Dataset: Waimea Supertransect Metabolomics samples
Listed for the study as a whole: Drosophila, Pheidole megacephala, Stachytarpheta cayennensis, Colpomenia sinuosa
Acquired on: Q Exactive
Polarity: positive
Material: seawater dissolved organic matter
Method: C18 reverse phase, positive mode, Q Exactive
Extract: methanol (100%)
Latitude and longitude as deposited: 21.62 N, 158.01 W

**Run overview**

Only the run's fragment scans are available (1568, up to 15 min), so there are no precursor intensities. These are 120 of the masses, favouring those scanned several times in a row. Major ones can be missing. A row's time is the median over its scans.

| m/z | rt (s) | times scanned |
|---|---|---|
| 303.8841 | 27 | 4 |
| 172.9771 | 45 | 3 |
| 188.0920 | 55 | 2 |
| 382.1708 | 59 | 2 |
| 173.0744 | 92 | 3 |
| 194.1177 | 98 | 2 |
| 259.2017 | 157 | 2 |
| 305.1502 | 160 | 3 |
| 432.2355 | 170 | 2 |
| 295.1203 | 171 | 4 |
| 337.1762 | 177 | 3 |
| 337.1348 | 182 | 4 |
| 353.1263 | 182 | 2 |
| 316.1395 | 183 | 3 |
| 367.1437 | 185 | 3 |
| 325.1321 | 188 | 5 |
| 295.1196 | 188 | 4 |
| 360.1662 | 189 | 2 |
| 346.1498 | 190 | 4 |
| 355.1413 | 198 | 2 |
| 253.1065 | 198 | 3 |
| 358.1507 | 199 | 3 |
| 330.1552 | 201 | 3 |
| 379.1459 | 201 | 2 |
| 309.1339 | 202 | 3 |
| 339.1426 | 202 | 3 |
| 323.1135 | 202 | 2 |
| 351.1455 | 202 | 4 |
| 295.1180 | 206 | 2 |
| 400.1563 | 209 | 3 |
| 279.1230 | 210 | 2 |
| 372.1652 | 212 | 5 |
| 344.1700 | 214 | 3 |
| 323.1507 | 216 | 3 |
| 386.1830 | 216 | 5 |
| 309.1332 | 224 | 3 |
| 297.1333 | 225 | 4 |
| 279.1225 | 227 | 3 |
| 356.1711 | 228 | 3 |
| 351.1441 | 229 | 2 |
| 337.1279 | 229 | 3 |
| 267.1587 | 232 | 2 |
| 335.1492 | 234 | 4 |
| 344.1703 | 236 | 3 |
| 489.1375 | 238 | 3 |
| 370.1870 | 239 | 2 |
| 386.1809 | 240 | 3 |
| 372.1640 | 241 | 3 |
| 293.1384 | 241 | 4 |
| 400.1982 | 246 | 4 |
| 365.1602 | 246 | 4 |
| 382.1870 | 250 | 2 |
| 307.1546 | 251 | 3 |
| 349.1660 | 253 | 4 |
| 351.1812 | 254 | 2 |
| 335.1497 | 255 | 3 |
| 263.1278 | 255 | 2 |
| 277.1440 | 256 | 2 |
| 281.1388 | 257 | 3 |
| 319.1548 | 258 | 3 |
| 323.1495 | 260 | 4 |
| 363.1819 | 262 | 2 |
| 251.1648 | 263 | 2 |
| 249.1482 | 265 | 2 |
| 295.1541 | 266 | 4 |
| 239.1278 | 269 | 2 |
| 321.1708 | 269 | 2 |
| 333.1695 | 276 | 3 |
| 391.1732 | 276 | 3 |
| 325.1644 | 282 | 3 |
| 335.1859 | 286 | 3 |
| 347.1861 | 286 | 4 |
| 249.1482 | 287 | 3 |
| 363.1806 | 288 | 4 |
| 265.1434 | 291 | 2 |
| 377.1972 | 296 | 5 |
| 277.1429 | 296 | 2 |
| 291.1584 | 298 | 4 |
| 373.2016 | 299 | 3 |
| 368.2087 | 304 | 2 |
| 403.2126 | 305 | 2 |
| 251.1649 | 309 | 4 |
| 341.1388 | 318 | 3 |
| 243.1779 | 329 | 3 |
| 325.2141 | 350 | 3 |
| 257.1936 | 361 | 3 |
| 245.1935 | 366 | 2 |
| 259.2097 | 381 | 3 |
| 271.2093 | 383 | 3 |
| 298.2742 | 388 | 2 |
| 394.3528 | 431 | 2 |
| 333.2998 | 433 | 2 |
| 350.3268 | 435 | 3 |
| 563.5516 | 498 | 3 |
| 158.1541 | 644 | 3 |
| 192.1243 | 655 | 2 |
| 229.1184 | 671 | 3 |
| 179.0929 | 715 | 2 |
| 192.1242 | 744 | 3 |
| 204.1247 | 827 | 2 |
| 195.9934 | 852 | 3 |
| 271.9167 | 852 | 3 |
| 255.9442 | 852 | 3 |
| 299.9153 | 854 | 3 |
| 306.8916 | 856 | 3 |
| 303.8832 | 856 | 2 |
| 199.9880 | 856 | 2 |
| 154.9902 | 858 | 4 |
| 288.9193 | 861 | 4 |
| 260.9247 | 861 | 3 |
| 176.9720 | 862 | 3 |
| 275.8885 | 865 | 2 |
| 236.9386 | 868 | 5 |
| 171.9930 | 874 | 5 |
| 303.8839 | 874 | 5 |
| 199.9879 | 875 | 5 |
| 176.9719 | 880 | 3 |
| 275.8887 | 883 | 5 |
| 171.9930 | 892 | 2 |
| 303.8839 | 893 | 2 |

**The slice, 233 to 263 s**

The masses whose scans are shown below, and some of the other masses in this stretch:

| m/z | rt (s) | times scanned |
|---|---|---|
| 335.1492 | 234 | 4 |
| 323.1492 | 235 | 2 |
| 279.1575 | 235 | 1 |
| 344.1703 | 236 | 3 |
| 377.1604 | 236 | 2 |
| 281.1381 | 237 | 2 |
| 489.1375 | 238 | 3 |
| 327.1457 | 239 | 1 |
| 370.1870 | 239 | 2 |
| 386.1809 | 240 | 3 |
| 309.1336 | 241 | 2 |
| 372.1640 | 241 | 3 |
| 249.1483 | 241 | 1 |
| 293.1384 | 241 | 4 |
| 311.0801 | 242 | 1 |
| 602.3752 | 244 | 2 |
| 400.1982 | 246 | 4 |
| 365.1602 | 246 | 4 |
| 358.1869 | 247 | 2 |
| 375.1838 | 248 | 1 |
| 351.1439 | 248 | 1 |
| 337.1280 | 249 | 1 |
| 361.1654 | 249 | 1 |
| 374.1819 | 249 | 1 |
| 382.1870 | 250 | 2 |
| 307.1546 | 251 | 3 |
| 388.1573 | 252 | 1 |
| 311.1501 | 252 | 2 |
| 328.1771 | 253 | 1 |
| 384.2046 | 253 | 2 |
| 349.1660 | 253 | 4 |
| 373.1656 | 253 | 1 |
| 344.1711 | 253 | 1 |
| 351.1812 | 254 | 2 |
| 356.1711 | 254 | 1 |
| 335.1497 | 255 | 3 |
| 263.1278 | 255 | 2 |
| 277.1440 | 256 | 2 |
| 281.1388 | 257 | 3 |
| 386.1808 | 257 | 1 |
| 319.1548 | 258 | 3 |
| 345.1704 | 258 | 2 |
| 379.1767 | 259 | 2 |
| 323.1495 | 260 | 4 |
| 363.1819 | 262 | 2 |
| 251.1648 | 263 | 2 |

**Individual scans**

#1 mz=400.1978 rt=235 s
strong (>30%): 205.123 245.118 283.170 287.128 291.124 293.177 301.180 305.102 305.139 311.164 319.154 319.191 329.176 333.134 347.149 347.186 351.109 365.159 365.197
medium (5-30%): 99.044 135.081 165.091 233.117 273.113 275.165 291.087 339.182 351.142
Ion C19H30NO8+, likely [M+NH4]+ of C19H26O8; structure open. Confidence 0.91.
Peak assignments:
  99.044: C5H7O2+
  135.081: C9H11O+
  165.091: C10H13O2+
  205.123: C13H17O2+
  233.117: C14H17O3+
  273.113: C16H17O4+
  275.165: C17H23O3+
  287.128: C17H19O4+
  291.124: C16H19O5+
  293.177: C17H25O4+
  305.102: C16H17O6+
  305.139: C17H21O5+
  319.154: C18H23O5+
  333.134: C18H21O6+
  339.182: C18H27O6+
  347.149: C19H23O6+
  365.159: C19H25O7+

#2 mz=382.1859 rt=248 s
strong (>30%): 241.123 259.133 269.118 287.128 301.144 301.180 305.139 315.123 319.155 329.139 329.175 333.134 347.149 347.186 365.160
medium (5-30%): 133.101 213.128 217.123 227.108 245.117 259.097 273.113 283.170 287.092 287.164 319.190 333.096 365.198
Ion formula C19H28NO7+; adduct and structure open. This ion alone may not settle the call. Confidence 0.96.
Peak assignments:
  133.101: C10H13+
  213.128: C15H17O+
  217.123: C14H17O2+
  241.123: C16H17O2+
  245.117: C15H17O3+
  259.133: C16H19O3+
  269.118: C17H17O3+
  273.113: C16H17O4+
  287.092: C16H15O5+
  287.128: C17H19O4+
  287.164: C18H23O3+
  301.144: C18H21O4+
  305.139: C17H21O5+
  315.123: C18H19O5+
  319.155: C18H23O5+
  329.139: C19H21O5+
  333.134: C18H21O6+
  347.149: C19H23O6+
  365.160: C19H25O7+

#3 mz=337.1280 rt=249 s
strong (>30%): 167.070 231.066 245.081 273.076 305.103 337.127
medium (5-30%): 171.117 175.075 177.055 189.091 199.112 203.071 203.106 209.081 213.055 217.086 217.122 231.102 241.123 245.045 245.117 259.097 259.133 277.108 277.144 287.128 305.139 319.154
Ion C17H21O7+, likely [M+H]+ of C17H20O7; structure open. Confidence 0.77.
Peak assignments:
  167.070: C9H11O3+
  171.117: C13H15+
  175.075: C11H11O2+
  177.055: C10H9O3+
  189.091: C12H13O2+
  199.112: C14H15O+
  203.071: C12H11O3+
  209.081: C11H13O4+
  217.086: C13H13O3+
  217.122: C14H17O2+
  231.066: C13H11O4+
  231.102: C14H15O3+
  241.123: C16H17O2+
  245.081: C14H13O4+
  245.117: C15H17O3+
  259.097: C15H15O4+
  259.133: C16H19O3+
  273.076: C15H13O5+
  277.108: C15H17O5+
  305.103: C16H17O6+
  337.127: precursor

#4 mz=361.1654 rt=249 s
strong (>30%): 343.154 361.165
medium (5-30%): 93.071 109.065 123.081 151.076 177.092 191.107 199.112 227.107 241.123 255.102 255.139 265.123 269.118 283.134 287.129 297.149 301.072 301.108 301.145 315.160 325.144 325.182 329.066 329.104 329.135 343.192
Ion formula C20H25O6+; adduct and structure open. Confidence 1.00.
Peak assignments:
  93.071: C7H9+
  109.065: C7H9O+
  123.081: C8H11O+
  151.076: C9H11O2+
  177.092: C11H13O2+
  191.107: C12H15O2+
  199.112: C14H15O+
  227.107: C15H15O2+
  241.123: C16H17O2+
  255.102: C16H15O3+
  255.139: C17H19O2+
  265.123: C18H17O2+
  269.118: C17H17O3+
  283.134: C18H19O3+
  287.129: C17H19O4+
  297.149: C19H21O3+
  301.108: C17H17O5+
  301.145: C18H21O4+
  315.160: C19H23O4+
  325.144: C20H21O4+
  343.154: C20H23O5+
  361.165: precursor

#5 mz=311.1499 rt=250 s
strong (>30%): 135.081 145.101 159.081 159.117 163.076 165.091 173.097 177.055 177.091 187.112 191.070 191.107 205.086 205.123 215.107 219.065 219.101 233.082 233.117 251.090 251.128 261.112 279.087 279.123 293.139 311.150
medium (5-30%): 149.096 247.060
Ion C16H23O6+, likely [M+H]+ of C16H22O6; structure open. Confidence 0.91.
Peak assignments:
  135.081: C9H11O+
  145.101: C11H13+
  149.096: C10H13O+
  159.081: C11H11O+
  159.117: C12H15+
  163.076: C10H11O2+
  165.091: C10H13O2+
  173.097: C12H13O+
  177.055: C10H9O3+
  177.091: C11H13O2+
  187.112: C13H15O+
  191.107: C12H15O2+
  205.086: C12H13O3+
  205.123: C13H17O2+
  215.107: C14H15O2+
  219.101: C13H15O3+
  233.082: C13H13O4+
  233.117: C14H17O3+
  251.128: C14H19O4+
  261.112: C15H17O4+
  279.123: C15H19O5+
  293.139: C16H21O5+
  311.150: precursor

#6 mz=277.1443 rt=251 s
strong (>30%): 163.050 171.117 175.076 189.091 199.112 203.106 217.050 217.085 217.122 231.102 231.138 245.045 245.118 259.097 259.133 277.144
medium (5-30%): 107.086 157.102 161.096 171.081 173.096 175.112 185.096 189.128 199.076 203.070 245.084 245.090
Ion formula C16H21O4+; adduct and structure open. Confidence 1.00.
Peak assignments:
  107.086: C8H11+
  157.102: C12H13+
  161.096: C11H13O+
  171.081: C12H11O+
  171.117: C13H15+
  173.096: C12H13O+
  175.076: C11H11O2+
  175.112: C12H15O+
  185.096: C13H13O+
  189.091: C12H13O2+
  189.128: C13H17O+
  199.076: C13H11O2+
  199.112: C14H15O+
  203.070: C12H11O3+
  203.106: C13H15O2+
  231.102: C14H15O3+
  231.138: C15H19O2+
  245.118: C15H17O3+
  259.133: C16H19O3+
  277.144: precursor

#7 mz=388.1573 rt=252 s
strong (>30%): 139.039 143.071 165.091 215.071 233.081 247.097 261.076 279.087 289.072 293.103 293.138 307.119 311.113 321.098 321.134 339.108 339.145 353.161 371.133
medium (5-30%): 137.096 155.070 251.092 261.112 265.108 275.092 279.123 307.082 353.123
Ion C17H26NO9+, likely [M+NH4]+ of C17H22O9; structure open. Confidence 0.98.
Peak assignments:
  137.096: C9H13O+
  139.039: C7H7O3+
  143.071: C7H11O3+
  155.070: C8H11O3+
  165.091: C10H13O2+
  247.097: C14H15O4+
  251.092: C13H15O5+
  261.076: C14H13O5+
  261.112: C15H17O4+
  265.108: C14H17O5+
  275.092: C15H15O5+
  279.087: C14H15O6+
  279.123: C15H19O5+
  289.072: C15H13O6+
  293.103: C15H17O6+
  293.138: C16H21O5+
  307.082: C15H15O7+
  307.119: C16H19O6+
  311.113: C15H19O7+
  321.098: C16H17O7+
  339.108: C16H19O8+
  353.123: C17H21O8+

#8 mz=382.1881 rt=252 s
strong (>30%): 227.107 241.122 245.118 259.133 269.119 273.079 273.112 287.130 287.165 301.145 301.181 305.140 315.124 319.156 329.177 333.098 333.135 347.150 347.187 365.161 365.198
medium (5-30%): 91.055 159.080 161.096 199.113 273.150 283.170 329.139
Ion C19H28NO7+, likely [M+NH4]+ of C19H24O7; structure open. A better scan would help confirm this. Confidence 0.86.
Peak assignments:
  91.055: C7H7+
  159.080: C11H11O+
  161.096: C11H13O+
  199.113: C14H15O+
  241.122: C16H17O2+
  245.118: C15H17O3+
  259.133: C16H19O3+
  269.119: C17H17O3+
  273.112: C16H17O4+
  273.150: C17H21O3+
  287.130: C17H19O4+
  287.165: C18H23O3+
  301.145: C18H21O4+
  305.140: C17H21O5+
  315.124: C18H19O5+
  319.156: C18H23O5+
  329.139: C19H21O5+
  333.135: C18H21O6+
  347.150: C19H23O6+
  365.161: C19H25O7+

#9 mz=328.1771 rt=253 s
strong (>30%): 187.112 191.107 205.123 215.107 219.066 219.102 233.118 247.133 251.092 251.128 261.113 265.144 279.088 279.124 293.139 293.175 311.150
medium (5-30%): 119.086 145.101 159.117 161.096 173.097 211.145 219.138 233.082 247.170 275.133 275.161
Elutes with scan 5, and together they fit one molecule, C16H22O6, as [M+H]+ there and [M+NH4]+ here. The ion is then C16H26NO6+.
Peak assignments:
  119.086: C9H11+
  145.101: C11H13+
  159.117: C12H15+
  161.096: C11H13O+
  173.097: C12H13O+
  187.112: C13H15O+
  191.107: C12H15O2+
  205.123: C13H17O2+
  215.107: C14H15O2+
  219.102: C13H15O3+
  219.138: C14H19O2+
  233.082: C13H13O4+
  233.118: C14H17O3+
  247.133: C15H19O3+
  251.092: C13H15O5+
  251.128: C14H19O4+
  261.113: C15H17O4+
  265.144: C15H21O4+
  279.124: C15H19O5+
  293.139: C16H21O5+
  311.150: C16H23O6+

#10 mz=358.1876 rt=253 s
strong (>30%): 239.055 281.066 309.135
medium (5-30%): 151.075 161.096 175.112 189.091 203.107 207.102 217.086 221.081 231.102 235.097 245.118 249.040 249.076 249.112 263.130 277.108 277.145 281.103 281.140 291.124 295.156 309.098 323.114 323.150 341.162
Ion C17H28NO7+, likely [M+NH4]+ of C17H24O7; structure open. Much of the strong signal is not assigned to this ion.

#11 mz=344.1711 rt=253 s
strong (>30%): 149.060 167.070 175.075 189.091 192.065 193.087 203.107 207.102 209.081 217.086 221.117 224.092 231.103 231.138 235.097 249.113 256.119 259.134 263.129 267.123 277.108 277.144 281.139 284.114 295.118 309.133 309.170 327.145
Tentative composition C16H26NO7+. Confidence 0.79.
Peak assignments:
  149.060: C9H9O2+
  167.070: C9H11O3+
  175.075: C11H11O2+
  189.091: C12H13O2+
  193.087: C11H13O3+
  203.107: C13H15O2+
  207.102: C12H15O3+
  209.081: C11H13O4+
  217.086: C13H13O3+
  221.117: C13H17O3+
  224.092: C11H14NO4+
  231.103: C14H15O3+
  231.138: C15H19O2+
  235.097: C13H15O4+
  249.113: C14H17O4+
  256.119: C12H18NO5+
  263.129: C15H19O4+
  267.123: C14H19O5+
  277.108: C15H17O5+
  281.139: C15H21O5+
  284.114: C13H18NO6+
  295.118: C15H19O6+
  309.133: C16H21O6+
  327.145: C16H23O7+

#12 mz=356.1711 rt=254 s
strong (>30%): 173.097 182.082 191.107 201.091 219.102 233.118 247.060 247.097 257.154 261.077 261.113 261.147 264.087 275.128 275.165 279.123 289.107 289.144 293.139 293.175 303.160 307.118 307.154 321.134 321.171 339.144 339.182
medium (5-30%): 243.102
Ion formula C17H26NO7+; adduct and structure open. Confidence 1.00.
Peak assignments:
  173.097: C12H13O+
  182.082: C9H12NO3+
  191.107: C12H15O2+
  219.102: C13H15O3+
  233.118: C14H17O3+
  243.102: C15H15O3+
  247.097: C14H15O4+
  261.077: C14H13O5+
  261.113: C15H17O4+
  275.128: C16H19O4+
  279.123: C15H19O5+
  289.107: C16H17O5+
  293.139: C16H21O5+
  307.118: C16H19O6+
  321.134: C17H21O6+
  339.144: C17H23O7+

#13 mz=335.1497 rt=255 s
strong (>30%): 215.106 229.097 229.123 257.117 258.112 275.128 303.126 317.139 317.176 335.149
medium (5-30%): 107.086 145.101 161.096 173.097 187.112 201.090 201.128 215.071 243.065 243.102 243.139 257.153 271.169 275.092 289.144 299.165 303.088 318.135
Ion formula C18H23O6+; adduct and structure open. Confidence 0.99.
Peak assignments:
  107.086: C8H11+
  145.101: C11H13+
  161.096: C11H13O+
  173.097: C12H13O+
  187.112: C13H15O+
  201.128: C14H17O+
  215.071: C13H11O3+
  215.106: C14H15O2+
  229.123: C15H17O2+
  243.102: C15H15O3+
  243.139: C16H19O2+
  257.117: C16H17O3+
  257.153: C17H21O2+
  275.092: C15H15O5+
  275.128: C16H19O4+
  289.144: C17H21O4+
  317.139: C18H21O5+
  335.149: precursor

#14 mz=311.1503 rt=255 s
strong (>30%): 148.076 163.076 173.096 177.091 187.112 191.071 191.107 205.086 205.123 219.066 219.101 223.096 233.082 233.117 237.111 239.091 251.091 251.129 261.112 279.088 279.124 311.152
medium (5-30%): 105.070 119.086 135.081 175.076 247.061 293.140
Ion C16H23O6+, likely [M+H]+ of C16H22O6; structure open. Confidence 0.93.
Peak assignments:
  105.070: C8H9+
  119.086: C9H11+
  135.081: C9H11O+
  163.076: C10H11O2+
  173.096: C12H13O+
  175.076: C11H11O2+
  177.091: C11H13O2+
  187.112: C13H15O+
  191.071: C11H11O3+
  191.107: C12H15O2+
  205.086: C12H13O3+
  205.123: C13H17O2+
  219.101: C13H15O3+
  233.082: C13H13O4+
  233.117: C14H17O3+
  239.091: C12H15O5+
  251.129: C14H19O4+
  261.112: C15H17O4+
  279.124: C15H19O5+
  293.140: C16H21O5+
  311.152: precursor

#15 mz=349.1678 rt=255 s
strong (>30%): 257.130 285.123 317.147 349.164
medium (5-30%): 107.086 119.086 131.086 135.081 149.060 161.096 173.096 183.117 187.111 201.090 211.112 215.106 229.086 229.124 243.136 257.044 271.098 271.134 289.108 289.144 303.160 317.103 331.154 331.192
By mass alone: 131.086 C10H11+, 119.086 C9H11+, 107.086 C8H11+.

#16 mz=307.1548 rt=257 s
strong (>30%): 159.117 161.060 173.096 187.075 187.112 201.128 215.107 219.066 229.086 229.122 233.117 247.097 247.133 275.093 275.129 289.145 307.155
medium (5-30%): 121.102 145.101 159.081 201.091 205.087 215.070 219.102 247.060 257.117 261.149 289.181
Ion formula C17H23O5+; adduct and structure open. Confidence 1.00.
Peak assignments:
  121.102: C9H13+
  145.101: C11H13+
  159.081: C11H11O+
  159.117: C12H15+
  161.060: C10H9O2+
  173.096: C12H13O+
  187.075: C12H11O2+
  187.112: C13H15O+
  201.091: C13H13O2+
  201.128: C14H17O+
  205.087: C12H13O3+
  215.107: C14H15O2+
  219.066: C12H11O4+
  219.102: C13H15O3+
  229.086: C14H13O3+
  229.122: C15H17O2+
  233.117: C14H17O3+
  247.097: C14H15O4+
  247.133: C15H19O3+
  261.149: C16H21O3+
  275.129: C16H19O4+
  289.145: C17H21O4+
  307.155: precursor

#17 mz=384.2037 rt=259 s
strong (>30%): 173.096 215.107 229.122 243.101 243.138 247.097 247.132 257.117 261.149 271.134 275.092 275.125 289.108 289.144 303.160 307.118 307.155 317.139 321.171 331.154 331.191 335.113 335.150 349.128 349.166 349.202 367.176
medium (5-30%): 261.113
Ion C19H30NO7+, likely [M+NH4]+ of C19H26O7; structure open. Confidence 0.97.
Peak assignments:
  243.138: C16H19O2+
  257.117: C16H17O3+
  261.149: C16H21O3+
  271.134: C17H19O3+
  289.108: C16H17O5+
  289.144: C17H21O4+
  303.160: C18H23O4+
  307.118: C16H19O6+
  307.155: C17H23O5+
  317.139: C18H21O5+
  321.171: C18H25O5+
  331.154: C19H23O5+
  335.150: C18H23O6+
  349.166: C19H25O6+
  367.176: C19H27O7+

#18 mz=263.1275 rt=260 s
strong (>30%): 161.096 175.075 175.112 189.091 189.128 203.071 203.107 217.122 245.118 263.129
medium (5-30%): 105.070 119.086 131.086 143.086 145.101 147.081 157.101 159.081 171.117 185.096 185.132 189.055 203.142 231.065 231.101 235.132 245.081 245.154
Ion formula C15H19O4+; adduct and structure open. Confidence 1.00.
Peak assignments:
  105.070: C8H9+
  119.086: C9H11+
  131.086: C10H11+
  143.086: C11H11+
  145.101: C11H13+
  147.081: C10H11O+
  157.101: C12H13+
  159.081: C11H11O+
  161.096: C11H13O+
  171.117: C13H15+
  175.075: C11H11O2+
  175.112: C12H15O+
  185.096: C13H13O+
  185.132: C14H17+
  189.055: C11H9O3+
  189.091: C12H13O2+
  189.128: C13H17O+
  203.071: C12H11O3+
  203.107: C13H15O2+
  217.122: C14H17O2+
  245.118: C15H17O3+
  263.129: precursor

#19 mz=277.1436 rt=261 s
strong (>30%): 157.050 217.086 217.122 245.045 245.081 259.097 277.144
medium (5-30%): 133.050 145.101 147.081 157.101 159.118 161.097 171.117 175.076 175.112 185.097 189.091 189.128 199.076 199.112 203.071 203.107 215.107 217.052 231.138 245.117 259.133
Ion formula C16H21O4+; adduct and structure open. Confidence 1.00.
Peak assignments:
  133.050: C5H9O4+
  145.101: C11H13+
  147.081: C10H11O+
  157.050: C7H9O4+
  157.101: C12H13+
  159.118: C12H15+
  161.097: C11H13O+
  171.117: C13H15+
  175.076: C11H11O2+
  175.112: C12H15O+
  185.097: C13H13O+
  189.091: C12H13O2+
  189.128: C13H17O+
  199.076: C13H11O2+
  199.112: C14H15O+
  203.071: C12H11O3+
  203.107: C13H15O2+
  215.107: C14H15O2+
  217.086: C13H13O3+
  217.122: C14H17O2+
  231.138: C15H19O2+
  245.117: C15H17O3+
  259.133: C16H19O3+
  277.144: precursor

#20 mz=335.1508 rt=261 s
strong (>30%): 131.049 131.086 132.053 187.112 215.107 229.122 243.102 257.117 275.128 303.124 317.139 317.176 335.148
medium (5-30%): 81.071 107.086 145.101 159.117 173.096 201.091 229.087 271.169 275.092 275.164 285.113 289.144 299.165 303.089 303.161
Ion formula C18H23O6+; adduct and structure open. Confidence 0.99.
Peak assignments:
  81.071: C6H9+
  107.086: C8H11+
  131.049: C9H7O+
  131.086: C10H11+
  145.101: C11H13+
  159.117: C12H15+
  173.096: C12H13O+
  187.112: C13H15O+
  201.091: C13H13O2+
  215.107: C14H15O2+
  229.087: C14H13O3+
  229.122: C15H17O2+
  243.102: C15H15O3+
  257.117: C16H17O3+
  275.092: C15H15O5+
  275.128: C16H19O4+
  285.113: C17H17O4+
  289.144: C17H21O4+
  303.124: C17H19O5+
  317.139: C18H21O5+
  335.148: precursor

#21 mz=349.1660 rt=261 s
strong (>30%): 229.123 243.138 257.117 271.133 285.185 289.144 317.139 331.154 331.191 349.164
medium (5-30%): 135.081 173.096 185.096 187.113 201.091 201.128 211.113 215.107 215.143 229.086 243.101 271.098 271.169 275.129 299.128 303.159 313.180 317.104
Ion formula C19H25O6+; adduct and structure open. Confidence 1.00.
Peak assignments:
  135.081: C9H11O+
  173.096: C12H13O+
  185.096: C13H13O+
  187.113: C13H15O+
  201.091: C13H13O2+
  201.128: C14H17O+
  211.113: C15H15O+
  215.107: C14H15O2+
  215.143: C15H19O+
  229.086: C14H13O3+
  229.123: C15H17O2+
  243.138: C16H19O2+
  257.117: C16H17O3+
  271.098: C16H15O4+
  271.133: C17H19O3+
  271.169: C18H23O2+
  275.129: C16H19O4+
  289.144: C17H21O4+
  299.128: C18H19O4+
  303.159: C18H23O4+
  317.139: C18H21O5+
  331.154: C19H23O5+
  349.164: precursor

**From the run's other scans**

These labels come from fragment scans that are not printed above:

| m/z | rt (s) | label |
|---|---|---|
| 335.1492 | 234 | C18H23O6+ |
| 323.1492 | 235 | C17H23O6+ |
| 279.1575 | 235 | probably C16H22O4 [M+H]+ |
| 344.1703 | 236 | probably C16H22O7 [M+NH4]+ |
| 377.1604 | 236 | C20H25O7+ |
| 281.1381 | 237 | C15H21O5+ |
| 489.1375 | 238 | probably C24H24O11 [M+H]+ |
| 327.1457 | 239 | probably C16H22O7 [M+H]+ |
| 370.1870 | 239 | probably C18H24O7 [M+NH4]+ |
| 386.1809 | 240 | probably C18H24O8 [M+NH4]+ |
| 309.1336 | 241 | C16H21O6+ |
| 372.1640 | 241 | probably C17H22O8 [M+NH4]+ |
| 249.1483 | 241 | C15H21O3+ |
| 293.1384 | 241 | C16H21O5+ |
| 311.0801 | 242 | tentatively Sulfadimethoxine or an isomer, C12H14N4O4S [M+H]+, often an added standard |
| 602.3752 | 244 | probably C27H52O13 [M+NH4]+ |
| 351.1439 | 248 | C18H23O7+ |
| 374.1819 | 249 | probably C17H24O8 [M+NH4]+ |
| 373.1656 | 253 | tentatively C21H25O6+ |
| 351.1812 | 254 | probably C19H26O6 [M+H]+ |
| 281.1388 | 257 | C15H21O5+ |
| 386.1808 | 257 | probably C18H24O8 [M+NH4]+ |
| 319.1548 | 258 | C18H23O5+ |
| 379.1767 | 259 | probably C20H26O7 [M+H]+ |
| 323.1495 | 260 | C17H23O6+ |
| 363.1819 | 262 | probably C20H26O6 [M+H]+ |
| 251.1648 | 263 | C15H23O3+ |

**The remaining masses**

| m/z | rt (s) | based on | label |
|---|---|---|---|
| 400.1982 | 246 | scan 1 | probably C19H26O8 [M+NH4]+ |
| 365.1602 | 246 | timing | probably [M+H-H2O]+ of the molecule that gives 400.1982 (C19H26O8) |
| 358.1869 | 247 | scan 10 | probably C17H24O7 [M+NH4]+ (the spectrum may be mixed) |
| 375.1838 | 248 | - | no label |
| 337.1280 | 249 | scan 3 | probably C17H20O7 [M+H]+ |
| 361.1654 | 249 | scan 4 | C20H25O6+ |
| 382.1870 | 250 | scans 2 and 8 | probably C19H24O7 [M+NH4]+ |
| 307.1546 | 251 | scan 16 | C17H23O5+ |
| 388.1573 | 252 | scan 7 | probably C17H22O9 [M+NH4]+ |
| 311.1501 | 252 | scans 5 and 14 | probably C16H22O6 [M+H]+ |
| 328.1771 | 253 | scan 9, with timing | probably [M+NH4]+ of the molecule that gives 311.1501 (C16H22O6) |
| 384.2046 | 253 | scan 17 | probably C19H26O7 [M+NH4]+ |
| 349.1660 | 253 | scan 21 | C19H25O6+ |
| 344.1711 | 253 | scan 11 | tentatively C16H26NO7+ |
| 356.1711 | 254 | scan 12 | C17H26NO7+ |
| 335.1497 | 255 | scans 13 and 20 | C18H23O6+ |
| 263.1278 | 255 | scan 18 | C15H19O4+ |
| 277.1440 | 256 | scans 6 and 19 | C16H21O4+ |
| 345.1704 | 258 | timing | probably [M+H-H2O]+ of the molecule that gives 363.1819 (C20H26O6) |

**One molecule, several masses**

- At 246 s, 2 masses probably come from one molecule, C19H26O8: 400.1982 [M+NH4]+ and 365.1602 [M+H-H2O]+.
- At 252 s, 2 masses probably come from one molecule, C16H22O6: 311.1501 [M+H]+ and 328.1771 [M+NH4]+.
- At 262 s, 2 masses probably come from one molecule, C20H26O6: 363.1819 [M+H]+ and 345.1704 [M+H-H2O]+.